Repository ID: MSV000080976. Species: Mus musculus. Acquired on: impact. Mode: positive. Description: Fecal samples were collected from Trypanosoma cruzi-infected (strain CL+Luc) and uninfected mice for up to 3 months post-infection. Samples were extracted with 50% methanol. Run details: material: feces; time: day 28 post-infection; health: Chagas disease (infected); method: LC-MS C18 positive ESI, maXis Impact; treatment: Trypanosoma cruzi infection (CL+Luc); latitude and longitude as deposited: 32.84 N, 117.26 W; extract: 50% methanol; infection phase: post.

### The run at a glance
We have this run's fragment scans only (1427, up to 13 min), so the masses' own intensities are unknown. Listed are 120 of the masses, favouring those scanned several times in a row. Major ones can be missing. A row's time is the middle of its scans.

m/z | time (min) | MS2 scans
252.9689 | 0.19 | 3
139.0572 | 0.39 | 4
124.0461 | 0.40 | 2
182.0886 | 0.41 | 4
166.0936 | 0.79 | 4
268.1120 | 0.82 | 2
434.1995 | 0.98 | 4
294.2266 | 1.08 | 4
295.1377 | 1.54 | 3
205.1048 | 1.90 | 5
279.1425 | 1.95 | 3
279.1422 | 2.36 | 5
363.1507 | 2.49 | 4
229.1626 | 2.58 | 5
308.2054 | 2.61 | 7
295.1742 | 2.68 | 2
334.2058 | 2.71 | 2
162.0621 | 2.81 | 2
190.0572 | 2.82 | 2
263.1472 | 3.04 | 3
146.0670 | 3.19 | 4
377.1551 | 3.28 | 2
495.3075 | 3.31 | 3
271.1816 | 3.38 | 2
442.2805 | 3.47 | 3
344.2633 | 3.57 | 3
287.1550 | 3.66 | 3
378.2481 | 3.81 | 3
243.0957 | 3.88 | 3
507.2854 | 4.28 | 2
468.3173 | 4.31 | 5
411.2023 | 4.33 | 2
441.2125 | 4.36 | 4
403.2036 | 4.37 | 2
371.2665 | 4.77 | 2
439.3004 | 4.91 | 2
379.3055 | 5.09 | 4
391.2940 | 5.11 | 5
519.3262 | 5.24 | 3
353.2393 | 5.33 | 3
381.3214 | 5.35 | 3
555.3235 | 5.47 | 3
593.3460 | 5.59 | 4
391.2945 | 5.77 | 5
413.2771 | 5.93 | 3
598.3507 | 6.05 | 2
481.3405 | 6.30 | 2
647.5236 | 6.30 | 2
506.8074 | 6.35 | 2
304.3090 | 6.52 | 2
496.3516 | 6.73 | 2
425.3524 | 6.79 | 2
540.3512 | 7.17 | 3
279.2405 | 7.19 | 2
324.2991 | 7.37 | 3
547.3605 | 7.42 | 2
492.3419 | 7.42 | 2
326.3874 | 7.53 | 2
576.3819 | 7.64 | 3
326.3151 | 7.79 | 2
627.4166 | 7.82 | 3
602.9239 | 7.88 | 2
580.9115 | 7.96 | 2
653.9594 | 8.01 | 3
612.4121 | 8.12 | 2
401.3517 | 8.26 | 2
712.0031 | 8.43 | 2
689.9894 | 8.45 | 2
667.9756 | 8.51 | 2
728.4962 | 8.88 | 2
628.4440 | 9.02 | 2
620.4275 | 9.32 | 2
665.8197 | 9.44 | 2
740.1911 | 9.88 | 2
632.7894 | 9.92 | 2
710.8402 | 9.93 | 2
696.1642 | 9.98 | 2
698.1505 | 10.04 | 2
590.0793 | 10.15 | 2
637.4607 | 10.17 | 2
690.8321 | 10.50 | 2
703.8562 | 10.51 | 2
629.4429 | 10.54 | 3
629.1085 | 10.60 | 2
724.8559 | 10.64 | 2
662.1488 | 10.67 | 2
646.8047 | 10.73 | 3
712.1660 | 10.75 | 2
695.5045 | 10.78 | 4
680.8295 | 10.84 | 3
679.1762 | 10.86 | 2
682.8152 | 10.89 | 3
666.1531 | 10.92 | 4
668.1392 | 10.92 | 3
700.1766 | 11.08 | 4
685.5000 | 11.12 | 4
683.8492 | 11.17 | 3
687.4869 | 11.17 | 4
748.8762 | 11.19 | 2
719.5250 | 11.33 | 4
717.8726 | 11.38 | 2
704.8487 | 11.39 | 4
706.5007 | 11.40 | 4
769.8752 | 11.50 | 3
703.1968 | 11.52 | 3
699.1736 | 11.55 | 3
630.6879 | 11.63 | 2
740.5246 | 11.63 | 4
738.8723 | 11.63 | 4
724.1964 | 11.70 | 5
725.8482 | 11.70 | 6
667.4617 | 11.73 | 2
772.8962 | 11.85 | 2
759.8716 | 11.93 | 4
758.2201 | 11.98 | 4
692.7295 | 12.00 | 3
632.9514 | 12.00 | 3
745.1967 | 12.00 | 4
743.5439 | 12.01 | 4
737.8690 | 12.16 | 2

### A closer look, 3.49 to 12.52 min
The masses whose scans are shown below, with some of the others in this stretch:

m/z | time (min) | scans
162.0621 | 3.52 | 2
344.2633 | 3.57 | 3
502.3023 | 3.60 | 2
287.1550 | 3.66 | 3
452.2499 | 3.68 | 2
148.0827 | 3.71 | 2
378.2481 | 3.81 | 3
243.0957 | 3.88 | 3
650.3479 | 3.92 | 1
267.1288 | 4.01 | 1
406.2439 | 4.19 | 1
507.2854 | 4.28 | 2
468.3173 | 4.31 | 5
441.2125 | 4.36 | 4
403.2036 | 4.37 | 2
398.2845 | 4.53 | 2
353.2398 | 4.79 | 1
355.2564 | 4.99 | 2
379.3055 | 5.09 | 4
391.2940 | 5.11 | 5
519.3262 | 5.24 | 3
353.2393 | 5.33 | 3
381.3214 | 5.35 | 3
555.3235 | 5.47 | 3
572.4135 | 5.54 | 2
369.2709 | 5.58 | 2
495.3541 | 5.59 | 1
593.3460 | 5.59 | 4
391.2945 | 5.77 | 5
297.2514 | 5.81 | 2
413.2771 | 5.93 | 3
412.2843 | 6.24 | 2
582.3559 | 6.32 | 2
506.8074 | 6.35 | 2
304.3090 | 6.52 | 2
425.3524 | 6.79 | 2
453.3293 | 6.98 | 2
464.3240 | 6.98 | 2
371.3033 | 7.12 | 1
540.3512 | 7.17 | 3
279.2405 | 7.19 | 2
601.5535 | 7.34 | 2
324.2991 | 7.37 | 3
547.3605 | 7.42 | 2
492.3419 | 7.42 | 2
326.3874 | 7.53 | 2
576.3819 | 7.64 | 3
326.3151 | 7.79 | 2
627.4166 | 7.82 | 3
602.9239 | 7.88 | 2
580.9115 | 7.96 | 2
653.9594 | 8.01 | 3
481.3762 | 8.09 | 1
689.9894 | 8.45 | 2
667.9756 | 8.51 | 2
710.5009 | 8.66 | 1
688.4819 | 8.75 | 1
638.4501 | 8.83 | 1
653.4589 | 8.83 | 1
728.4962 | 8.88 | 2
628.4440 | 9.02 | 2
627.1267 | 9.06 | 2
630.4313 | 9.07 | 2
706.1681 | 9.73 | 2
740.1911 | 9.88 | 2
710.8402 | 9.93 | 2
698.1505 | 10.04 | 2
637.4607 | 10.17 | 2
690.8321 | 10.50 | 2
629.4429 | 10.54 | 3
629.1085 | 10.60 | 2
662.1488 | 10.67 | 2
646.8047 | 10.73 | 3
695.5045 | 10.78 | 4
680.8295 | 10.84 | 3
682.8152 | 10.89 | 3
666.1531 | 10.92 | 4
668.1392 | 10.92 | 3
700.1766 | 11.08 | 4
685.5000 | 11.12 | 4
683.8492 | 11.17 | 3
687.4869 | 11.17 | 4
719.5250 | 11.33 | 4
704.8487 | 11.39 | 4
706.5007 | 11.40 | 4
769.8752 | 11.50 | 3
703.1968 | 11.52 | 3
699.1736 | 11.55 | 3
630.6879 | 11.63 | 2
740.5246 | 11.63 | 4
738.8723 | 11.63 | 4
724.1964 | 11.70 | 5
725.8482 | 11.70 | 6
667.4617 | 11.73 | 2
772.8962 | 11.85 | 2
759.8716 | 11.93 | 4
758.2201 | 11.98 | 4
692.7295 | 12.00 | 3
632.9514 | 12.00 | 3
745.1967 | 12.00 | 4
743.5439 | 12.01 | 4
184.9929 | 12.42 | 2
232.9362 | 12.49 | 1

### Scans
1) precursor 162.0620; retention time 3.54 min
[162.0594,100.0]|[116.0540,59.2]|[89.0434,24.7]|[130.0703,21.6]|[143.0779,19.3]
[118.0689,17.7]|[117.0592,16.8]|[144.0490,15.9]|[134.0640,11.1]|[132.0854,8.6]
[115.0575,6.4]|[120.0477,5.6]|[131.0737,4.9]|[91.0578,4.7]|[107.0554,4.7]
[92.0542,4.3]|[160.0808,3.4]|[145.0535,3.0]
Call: Fragments: 116.0540 C5H10NS+, 89.0434 C4H9S+. Ion C6H12NO2S+, likely [M+H]+ of C6H11NO2S; structure open.

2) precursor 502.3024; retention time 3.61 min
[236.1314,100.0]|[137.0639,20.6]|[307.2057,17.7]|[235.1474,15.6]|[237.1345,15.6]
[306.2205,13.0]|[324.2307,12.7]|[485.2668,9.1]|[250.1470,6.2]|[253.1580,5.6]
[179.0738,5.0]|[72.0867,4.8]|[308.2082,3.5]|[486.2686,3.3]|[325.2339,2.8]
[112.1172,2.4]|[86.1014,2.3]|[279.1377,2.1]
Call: Formula candidates: C29H44NO4S+, score 0.23.

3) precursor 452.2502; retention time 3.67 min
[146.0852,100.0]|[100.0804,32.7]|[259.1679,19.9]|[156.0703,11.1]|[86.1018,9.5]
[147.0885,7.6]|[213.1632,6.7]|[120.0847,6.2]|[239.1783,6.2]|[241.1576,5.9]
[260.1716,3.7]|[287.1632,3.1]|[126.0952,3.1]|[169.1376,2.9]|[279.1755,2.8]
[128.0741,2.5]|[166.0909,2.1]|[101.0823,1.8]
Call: Best ion formula, uncertain: C20H38NO10+. This spectrum alone may not be enough to confirm it. Much of the strong signal is not assigned to this ion.

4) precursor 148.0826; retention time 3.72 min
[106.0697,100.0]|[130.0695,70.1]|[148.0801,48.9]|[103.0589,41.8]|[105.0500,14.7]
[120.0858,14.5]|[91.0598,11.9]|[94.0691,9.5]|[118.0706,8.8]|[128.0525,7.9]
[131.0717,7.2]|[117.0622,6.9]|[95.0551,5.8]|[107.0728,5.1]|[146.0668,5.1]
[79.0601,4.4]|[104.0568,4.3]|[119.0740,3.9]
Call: Assigned ions: 130.0695 C6H12NS+, 106.0697 C4H12NS+. Ion C6H14NOS+, likely [M+H]+ of C6H13NOS; structure open.

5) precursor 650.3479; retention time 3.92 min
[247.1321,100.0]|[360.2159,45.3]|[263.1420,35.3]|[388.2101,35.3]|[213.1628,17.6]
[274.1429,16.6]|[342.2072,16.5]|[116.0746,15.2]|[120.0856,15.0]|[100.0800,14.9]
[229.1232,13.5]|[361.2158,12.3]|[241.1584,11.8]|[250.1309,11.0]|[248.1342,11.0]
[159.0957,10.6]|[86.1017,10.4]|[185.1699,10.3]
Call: Assigned ions: 213.1628 C6H19F2N6+, 120.0856 C5H14NS+. Best formula C35H45F2N7OS as [M+H]+; not identified further.

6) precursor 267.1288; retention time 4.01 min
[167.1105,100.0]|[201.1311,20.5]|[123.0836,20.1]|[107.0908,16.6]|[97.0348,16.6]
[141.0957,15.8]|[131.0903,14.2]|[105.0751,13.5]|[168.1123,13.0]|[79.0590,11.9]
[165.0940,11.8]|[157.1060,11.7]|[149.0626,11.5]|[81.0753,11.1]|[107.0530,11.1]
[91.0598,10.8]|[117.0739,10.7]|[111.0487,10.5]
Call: Mass differences fit C6H10O5 to 105.0751.

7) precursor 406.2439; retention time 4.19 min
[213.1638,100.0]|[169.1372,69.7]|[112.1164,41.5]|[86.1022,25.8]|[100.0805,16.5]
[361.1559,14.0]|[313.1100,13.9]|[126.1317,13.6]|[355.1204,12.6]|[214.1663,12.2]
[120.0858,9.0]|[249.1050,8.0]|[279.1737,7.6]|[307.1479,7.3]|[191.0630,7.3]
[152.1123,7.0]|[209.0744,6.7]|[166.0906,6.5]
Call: Best ion formula, uncertain: C17H37NNaO8+. This ion alone may not settle the call. Much of the strong signal is not assigned to this ion.

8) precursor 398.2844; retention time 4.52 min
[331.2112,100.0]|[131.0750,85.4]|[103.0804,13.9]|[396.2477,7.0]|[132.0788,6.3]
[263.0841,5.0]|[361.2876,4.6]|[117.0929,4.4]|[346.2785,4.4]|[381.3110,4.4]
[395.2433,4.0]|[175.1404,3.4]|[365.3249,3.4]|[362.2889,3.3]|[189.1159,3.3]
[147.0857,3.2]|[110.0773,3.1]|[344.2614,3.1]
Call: Formula candidates: C21H40N3O2S+, score 0.08.

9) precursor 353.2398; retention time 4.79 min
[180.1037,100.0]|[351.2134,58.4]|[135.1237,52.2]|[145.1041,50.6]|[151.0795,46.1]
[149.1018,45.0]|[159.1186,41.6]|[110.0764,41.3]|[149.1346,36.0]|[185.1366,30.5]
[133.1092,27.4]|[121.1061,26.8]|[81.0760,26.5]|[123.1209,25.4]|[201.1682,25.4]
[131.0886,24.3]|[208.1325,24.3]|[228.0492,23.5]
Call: Unknown.

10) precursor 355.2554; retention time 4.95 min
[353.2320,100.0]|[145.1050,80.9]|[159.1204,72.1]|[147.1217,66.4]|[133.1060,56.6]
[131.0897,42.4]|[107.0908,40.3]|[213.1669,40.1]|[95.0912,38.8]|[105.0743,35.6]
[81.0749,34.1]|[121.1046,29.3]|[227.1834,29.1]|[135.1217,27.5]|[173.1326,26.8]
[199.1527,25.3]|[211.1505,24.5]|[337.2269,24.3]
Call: Not annotated.

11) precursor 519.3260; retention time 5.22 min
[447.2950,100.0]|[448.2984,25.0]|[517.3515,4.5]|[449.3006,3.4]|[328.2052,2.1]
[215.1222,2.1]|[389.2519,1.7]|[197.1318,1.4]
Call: Formula candidates: C30H48O5P+, score 0.09.

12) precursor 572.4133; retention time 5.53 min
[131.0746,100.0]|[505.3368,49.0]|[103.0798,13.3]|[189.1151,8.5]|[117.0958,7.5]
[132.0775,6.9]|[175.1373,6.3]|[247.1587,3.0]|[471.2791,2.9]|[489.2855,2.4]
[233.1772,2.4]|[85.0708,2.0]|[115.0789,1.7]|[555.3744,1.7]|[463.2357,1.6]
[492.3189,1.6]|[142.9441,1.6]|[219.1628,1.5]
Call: Best ion formula, uncertain: C31H58NO8+. This spectrum alone may not be enough to confirm it.

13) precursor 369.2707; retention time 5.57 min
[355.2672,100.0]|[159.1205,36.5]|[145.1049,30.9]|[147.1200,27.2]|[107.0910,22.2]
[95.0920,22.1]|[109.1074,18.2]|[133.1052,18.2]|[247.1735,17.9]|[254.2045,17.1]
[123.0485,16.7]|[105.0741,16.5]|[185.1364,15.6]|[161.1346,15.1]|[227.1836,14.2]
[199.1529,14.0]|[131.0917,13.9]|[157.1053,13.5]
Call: Formula candidates: C19H37N4OS+, score 0.09.

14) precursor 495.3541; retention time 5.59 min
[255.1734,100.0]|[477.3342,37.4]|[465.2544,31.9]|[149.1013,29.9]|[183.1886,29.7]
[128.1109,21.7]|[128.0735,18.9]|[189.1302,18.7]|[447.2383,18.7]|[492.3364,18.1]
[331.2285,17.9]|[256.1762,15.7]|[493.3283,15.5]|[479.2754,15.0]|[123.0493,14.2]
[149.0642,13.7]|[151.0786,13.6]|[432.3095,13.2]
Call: Best ion formula, uncertain: C28H48NO6+. The selected precursor is its M+1 isotope peak.

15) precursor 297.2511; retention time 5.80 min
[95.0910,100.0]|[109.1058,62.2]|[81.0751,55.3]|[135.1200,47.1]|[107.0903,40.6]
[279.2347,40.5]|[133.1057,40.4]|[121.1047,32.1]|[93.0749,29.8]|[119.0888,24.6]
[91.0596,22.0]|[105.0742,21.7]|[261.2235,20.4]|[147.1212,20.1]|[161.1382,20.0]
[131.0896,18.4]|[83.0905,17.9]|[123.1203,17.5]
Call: No annotation.

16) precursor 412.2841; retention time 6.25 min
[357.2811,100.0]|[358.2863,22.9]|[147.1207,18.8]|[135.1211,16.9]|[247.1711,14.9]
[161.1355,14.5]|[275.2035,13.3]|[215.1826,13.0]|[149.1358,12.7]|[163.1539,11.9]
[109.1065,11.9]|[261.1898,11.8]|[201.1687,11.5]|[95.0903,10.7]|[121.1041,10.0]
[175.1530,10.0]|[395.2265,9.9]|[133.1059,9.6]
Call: Best ion formula, uncertain: C26H38NO3+. This spectrum alone may not be enough to confirm it.

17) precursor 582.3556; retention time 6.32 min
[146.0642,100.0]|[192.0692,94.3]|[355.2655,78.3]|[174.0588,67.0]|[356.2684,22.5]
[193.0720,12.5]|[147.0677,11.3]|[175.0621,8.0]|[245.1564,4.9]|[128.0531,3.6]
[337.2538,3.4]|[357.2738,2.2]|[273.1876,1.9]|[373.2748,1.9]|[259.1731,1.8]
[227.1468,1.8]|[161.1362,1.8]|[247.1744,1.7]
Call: Best ion formula, uncertain: C30H50N3O6S+. The selected precursor is its M+2 isotope peak.

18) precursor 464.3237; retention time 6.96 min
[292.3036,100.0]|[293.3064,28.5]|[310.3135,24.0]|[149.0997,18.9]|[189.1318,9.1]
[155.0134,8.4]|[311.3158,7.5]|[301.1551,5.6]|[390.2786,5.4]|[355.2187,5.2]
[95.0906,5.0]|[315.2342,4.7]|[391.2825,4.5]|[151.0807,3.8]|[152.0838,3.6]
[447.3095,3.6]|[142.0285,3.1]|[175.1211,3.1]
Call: Formula candidates: C27H46NO3S+, score 0.20.

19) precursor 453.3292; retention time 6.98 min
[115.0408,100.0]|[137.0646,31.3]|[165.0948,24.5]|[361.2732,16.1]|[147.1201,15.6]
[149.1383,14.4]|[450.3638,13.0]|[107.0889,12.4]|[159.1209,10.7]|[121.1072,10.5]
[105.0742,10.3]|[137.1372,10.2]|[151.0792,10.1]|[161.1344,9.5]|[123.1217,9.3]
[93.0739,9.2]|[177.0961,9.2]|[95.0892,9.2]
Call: Not annotated.

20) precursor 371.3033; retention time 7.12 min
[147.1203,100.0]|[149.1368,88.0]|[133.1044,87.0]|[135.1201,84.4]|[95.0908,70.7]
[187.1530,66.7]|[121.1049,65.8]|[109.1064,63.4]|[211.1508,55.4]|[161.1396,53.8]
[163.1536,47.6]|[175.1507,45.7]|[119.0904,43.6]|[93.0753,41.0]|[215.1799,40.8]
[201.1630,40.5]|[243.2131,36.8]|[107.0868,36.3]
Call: No confident match or formula.

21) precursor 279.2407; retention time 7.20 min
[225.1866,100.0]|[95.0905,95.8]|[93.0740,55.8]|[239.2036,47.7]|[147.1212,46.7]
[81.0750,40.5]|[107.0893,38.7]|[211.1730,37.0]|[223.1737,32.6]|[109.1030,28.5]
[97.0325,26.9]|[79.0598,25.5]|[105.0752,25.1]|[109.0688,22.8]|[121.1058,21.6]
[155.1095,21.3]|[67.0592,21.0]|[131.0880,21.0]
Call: Unknown.

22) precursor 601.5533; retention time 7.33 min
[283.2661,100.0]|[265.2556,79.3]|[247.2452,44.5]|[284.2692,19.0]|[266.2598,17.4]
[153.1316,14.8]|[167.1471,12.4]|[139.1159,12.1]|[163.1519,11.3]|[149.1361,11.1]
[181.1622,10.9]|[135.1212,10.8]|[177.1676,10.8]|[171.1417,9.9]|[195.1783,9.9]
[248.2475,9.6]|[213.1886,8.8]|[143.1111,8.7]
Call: Formula candidates: C40H73O3+, score 0.09.

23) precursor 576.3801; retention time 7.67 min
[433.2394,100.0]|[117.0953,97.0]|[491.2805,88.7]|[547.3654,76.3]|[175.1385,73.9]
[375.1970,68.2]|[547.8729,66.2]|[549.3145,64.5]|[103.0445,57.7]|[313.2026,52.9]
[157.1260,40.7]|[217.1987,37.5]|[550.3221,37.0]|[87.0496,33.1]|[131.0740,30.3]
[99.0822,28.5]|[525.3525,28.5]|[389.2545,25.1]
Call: Not annotated.

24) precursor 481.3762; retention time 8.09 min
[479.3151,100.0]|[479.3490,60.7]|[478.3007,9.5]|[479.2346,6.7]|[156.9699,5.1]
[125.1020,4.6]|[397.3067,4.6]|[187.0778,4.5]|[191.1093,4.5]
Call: Reads as siloxane background ion. A better scan would help confirm this.

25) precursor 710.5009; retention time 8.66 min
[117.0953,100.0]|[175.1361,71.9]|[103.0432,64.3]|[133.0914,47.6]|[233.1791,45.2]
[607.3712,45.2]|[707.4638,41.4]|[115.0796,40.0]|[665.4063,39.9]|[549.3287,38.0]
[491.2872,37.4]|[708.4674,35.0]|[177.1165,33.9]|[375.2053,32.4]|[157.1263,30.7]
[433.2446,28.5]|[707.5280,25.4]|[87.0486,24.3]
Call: Unassigned.

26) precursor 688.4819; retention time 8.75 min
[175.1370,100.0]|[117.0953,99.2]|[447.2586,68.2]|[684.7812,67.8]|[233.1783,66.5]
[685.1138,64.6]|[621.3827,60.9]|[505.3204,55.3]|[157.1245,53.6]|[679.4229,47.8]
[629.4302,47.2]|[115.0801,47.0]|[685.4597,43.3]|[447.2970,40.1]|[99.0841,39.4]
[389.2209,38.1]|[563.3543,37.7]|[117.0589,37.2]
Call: No annotation.

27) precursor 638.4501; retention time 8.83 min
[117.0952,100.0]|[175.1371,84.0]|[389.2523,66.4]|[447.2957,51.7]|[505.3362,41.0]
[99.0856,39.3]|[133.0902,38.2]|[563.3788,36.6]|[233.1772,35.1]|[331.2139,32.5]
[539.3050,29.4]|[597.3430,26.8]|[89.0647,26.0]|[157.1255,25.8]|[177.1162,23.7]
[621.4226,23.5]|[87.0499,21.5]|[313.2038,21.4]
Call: Mass differences fit NH3 to 621.4226.

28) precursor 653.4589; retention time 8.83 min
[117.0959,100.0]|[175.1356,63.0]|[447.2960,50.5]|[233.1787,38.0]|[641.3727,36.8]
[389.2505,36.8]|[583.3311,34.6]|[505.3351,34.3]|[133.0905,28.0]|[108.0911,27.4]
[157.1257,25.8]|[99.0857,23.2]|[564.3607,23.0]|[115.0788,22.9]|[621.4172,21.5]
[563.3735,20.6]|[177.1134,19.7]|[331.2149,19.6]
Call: Unknown.

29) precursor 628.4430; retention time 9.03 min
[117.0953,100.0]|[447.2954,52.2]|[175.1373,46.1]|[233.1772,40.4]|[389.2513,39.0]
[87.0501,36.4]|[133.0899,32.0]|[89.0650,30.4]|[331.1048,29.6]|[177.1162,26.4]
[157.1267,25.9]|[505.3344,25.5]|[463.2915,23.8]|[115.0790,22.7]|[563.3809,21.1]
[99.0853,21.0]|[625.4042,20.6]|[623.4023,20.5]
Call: Reads as siloxane background ion. A better scan would help confirm this.

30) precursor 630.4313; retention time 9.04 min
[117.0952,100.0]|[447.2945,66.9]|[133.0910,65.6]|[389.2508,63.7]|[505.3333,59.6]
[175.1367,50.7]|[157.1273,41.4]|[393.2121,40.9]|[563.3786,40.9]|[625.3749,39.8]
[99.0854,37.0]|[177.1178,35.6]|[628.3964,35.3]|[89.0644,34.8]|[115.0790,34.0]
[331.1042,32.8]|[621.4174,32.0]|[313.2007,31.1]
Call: Reads as siloxane background ion. A better scan would help confirm this.

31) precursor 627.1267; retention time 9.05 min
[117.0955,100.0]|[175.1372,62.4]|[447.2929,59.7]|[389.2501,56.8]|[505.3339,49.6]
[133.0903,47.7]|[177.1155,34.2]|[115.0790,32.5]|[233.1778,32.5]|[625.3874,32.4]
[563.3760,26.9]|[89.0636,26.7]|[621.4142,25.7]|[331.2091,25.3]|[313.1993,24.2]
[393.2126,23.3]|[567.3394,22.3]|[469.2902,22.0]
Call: Reads as siloxane background ion. A better scan would help confirm this.

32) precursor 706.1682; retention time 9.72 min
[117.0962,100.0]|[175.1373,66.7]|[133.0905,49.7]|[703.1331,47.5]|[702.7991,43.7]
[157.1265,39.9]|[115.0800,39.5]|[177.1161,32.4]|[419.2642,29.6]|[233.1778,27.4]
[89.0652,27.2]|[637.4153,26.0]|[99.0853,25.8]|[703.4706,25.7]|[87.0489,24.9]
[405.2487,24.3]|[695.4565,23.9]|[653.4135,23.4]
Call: Precursor ion composition C33H38BrFNO10+; no structure assigned.

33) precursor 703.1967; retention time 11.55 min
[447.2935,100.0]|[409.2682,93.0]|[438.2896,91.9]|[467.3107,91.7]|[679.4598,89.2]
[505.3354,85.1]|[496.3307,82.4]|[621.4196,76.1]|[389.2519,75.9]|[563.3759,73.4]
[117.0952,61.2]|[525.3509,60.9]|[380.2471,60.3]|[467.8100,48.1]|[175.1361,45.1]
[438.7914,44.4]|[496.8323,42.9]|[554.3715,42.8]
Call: Unassigned.

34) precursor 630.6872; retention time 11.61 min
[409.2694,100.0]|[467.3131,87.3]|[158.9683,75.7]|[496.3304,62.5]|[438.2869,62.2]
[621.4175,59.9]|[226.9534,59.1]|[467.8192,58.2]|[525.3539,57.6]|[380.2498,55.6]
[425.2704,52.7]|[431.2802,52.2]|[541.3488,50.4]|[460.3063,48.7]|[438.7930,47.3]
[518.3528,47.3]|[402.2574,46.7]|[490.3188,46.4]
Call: Reads as inorganic or metal-containing ion. A better scan would help confirm this.

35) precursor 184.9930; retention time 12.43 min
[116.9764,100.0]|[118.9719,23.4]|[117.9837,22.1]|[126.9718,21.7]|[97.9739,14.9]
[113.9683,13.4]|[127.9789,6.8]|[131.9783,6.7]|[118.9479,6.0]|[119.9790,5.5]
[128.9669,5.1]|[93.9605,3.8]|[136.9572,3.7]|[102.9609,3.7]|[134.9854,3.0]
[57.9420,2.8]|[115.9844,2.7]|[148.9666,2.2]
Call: Reads as inorganic or metal-containing ion.

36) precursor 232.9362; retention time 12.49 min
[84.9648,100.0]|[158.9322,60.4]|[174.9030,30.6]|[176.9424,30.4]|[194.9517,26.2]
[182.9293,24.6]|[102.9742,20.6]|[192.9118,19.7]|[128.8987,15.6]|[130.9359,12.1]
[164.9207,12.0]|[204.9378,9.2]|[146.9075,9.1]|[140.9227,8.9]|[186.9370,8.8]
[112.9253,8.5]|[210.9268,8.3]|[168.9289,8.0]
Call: Reads as inorganic or metal-containing ion.

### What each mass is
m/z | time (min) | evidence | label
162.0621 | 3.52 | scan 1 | probably C6H11NO2S [M+H]+
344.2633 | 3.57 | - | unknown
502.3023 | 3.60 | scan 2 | unknown
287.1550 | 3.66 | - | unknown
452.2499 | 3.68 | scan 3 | tentatively C20H38NO10+ (the spectrum may be mixed)
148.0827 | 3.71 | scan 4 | probably C6H13NOS [M+H]+
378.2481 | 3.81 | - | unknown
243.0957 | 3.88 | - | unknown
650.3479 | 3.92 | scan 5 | probably C35H45F2N7OS [M+H]+
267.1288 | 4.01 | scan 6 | unknown
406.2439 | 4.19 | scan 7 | tentatively C17H37NNaO8+ (the spectrum may be mixed)
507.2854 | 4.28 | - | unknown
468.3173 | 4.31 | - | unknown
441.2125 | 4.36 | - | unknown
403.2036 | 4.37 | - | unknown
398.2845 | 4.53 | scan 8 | unknown
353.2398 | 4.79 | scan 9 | unknown
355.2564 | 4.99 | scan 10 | unknown
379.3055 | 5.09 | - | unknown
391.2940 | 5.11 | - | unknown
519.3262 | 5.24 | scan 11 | unknown
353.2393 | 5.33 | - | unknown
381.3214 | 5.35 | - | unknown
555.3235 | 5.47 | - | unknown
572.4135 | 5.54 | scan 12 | tentatively C31H58NO8+
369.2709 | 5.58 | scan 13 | unknown
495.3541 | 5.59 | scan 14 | perhaps an isotope peak of C28H48NO6+
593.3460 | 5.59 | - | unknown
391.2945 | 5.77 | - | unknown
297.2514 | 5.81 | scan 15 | unknown
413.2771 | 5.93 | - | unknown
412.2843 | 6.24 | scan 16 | tentatively C26H38NO3+
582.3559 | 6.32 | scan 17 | perhaps an isotope peak of C30H50N3O6S+
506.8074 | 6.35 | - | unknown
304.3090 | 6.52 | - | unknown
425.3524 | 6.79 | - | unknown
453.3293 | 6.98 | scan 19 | unknown
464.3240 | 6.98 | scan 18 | unknown
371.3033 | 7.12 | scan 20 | unknown
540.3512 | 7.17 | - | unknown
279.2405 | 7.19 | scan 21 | unknown
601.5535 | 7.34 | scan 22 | unknown
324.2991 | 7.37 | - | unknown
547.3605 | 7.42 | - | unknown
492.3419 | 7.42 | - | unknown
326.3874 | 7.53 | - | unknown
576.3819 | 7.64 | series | likely a PEG-type polymer or detergent, one of a series with steps of C2H4O
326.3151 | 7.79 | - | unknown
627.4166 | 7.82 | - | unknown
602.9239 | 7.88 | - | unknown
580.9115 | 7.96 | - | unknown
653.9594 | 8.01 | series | likely a PEG-type polymer or detergent, one of a series with steps of C2H4O
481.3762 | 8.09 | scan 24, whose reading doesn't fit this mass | unknown
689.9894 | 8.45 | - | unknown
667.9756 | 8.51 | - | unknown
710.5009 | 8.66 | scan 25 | unknown
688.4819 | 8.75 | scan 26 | unknown
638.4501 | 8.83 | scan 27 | unknown
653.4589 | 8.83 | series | likely a PEG-type polymer or detergent, one of a series with steps of C2H4O
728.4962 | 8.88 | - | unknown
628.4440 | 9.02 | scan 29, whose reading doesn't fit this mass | likely a PEG-type polymer or detergent, one of a series with steps of C2H4O
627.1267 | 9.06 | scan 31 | probably a siloxane background ion
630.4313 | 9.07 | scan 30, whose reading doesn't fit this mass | unknown
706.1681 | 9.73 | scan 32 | C33H38BrFNO10+, in a PEG-type series, so probably a contaminant
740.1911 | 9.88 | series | likely a PEG-type polymer or detergent, one of a series with steps of C2H4O
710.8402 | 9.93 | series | likely a PEG-type polymer or detergent, one of a series with steps of C2H4O
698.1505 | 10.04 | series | likely a PEG-type polymer or detergent, one of a series with steps of C2H4O
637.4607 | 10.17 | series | likely a PEG-type polymer or detergent, one of a series with steps of C2H4O
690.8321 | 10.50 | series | likely a PEG-type polymer or detergent, one of a series with steps of C2H4O
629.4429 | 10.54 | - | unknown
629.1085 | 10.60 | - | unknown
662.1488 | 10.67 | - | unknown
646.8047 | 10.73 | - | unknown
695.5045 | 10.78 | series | likely a PEG-type polymer or detergent, one of a series with steps of C2H4O
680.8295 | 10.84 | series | likely a PEG-type polymer or detergent, one of a series with steps of C2H4O
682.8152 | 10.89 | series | likely a PEG-type polymer or detergent, one of a series with steps of C2H4O
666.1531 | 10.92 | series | likely a PEG-type polymer or detergent, one of a series with steps of C2H4O
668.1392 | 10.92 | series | likely a PEG-type polymer or detergent, one of a series with steps of C2H4O
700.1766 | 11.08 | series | likely a PEG-type polymer or detergent, one of a series with steps of C2H4O
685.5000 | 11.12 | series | likely a PEG-type polymer or detergent, one of a series with steps of C2H4O
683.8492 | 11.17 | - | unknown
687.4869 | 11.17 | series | likely a PEG-type polymer or detergent, one of a series with steps of C2H4O
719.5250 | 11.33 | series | likely a PEG-type polymer or detergent, one of a series with steps of C2H4O
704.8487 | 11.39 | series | likely a PEG-type polymer or detergent, one of a series with steps of C2H4O
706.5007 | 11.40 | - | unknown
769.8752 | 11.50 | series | likely a PEG-type polymer or detergent, one of a series with steps of C2H4O
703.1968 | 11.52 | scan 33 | unknown
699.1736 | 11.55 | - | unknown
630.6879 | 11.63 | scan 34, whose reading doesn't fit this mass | unknown
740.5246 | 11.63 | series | likely a PEG-type polymer or detergent, one of a series with steps of C2H4O
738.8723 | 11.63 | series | likely a PEG-type polymer or detergent, one of a series with steps of C2H4O
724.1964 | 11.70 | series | likely a PEG-type polymer or detergent, one of a series with steps of C2H4O
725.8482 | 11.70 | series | likely a PEG-type polymer or detergent, one of a series with steps of C2H4O
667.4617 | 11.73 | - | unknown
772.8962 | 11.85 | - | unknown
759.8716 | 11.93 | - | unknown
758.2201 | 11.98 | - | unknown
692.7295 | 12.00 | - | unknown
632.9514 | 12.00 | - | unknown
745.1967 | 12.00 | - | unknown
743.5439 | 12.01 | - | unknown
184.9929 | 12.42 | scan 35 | probably an inorganic or metal-containing ion
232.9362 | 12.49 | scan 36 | probably an inorganic or metal-containing ion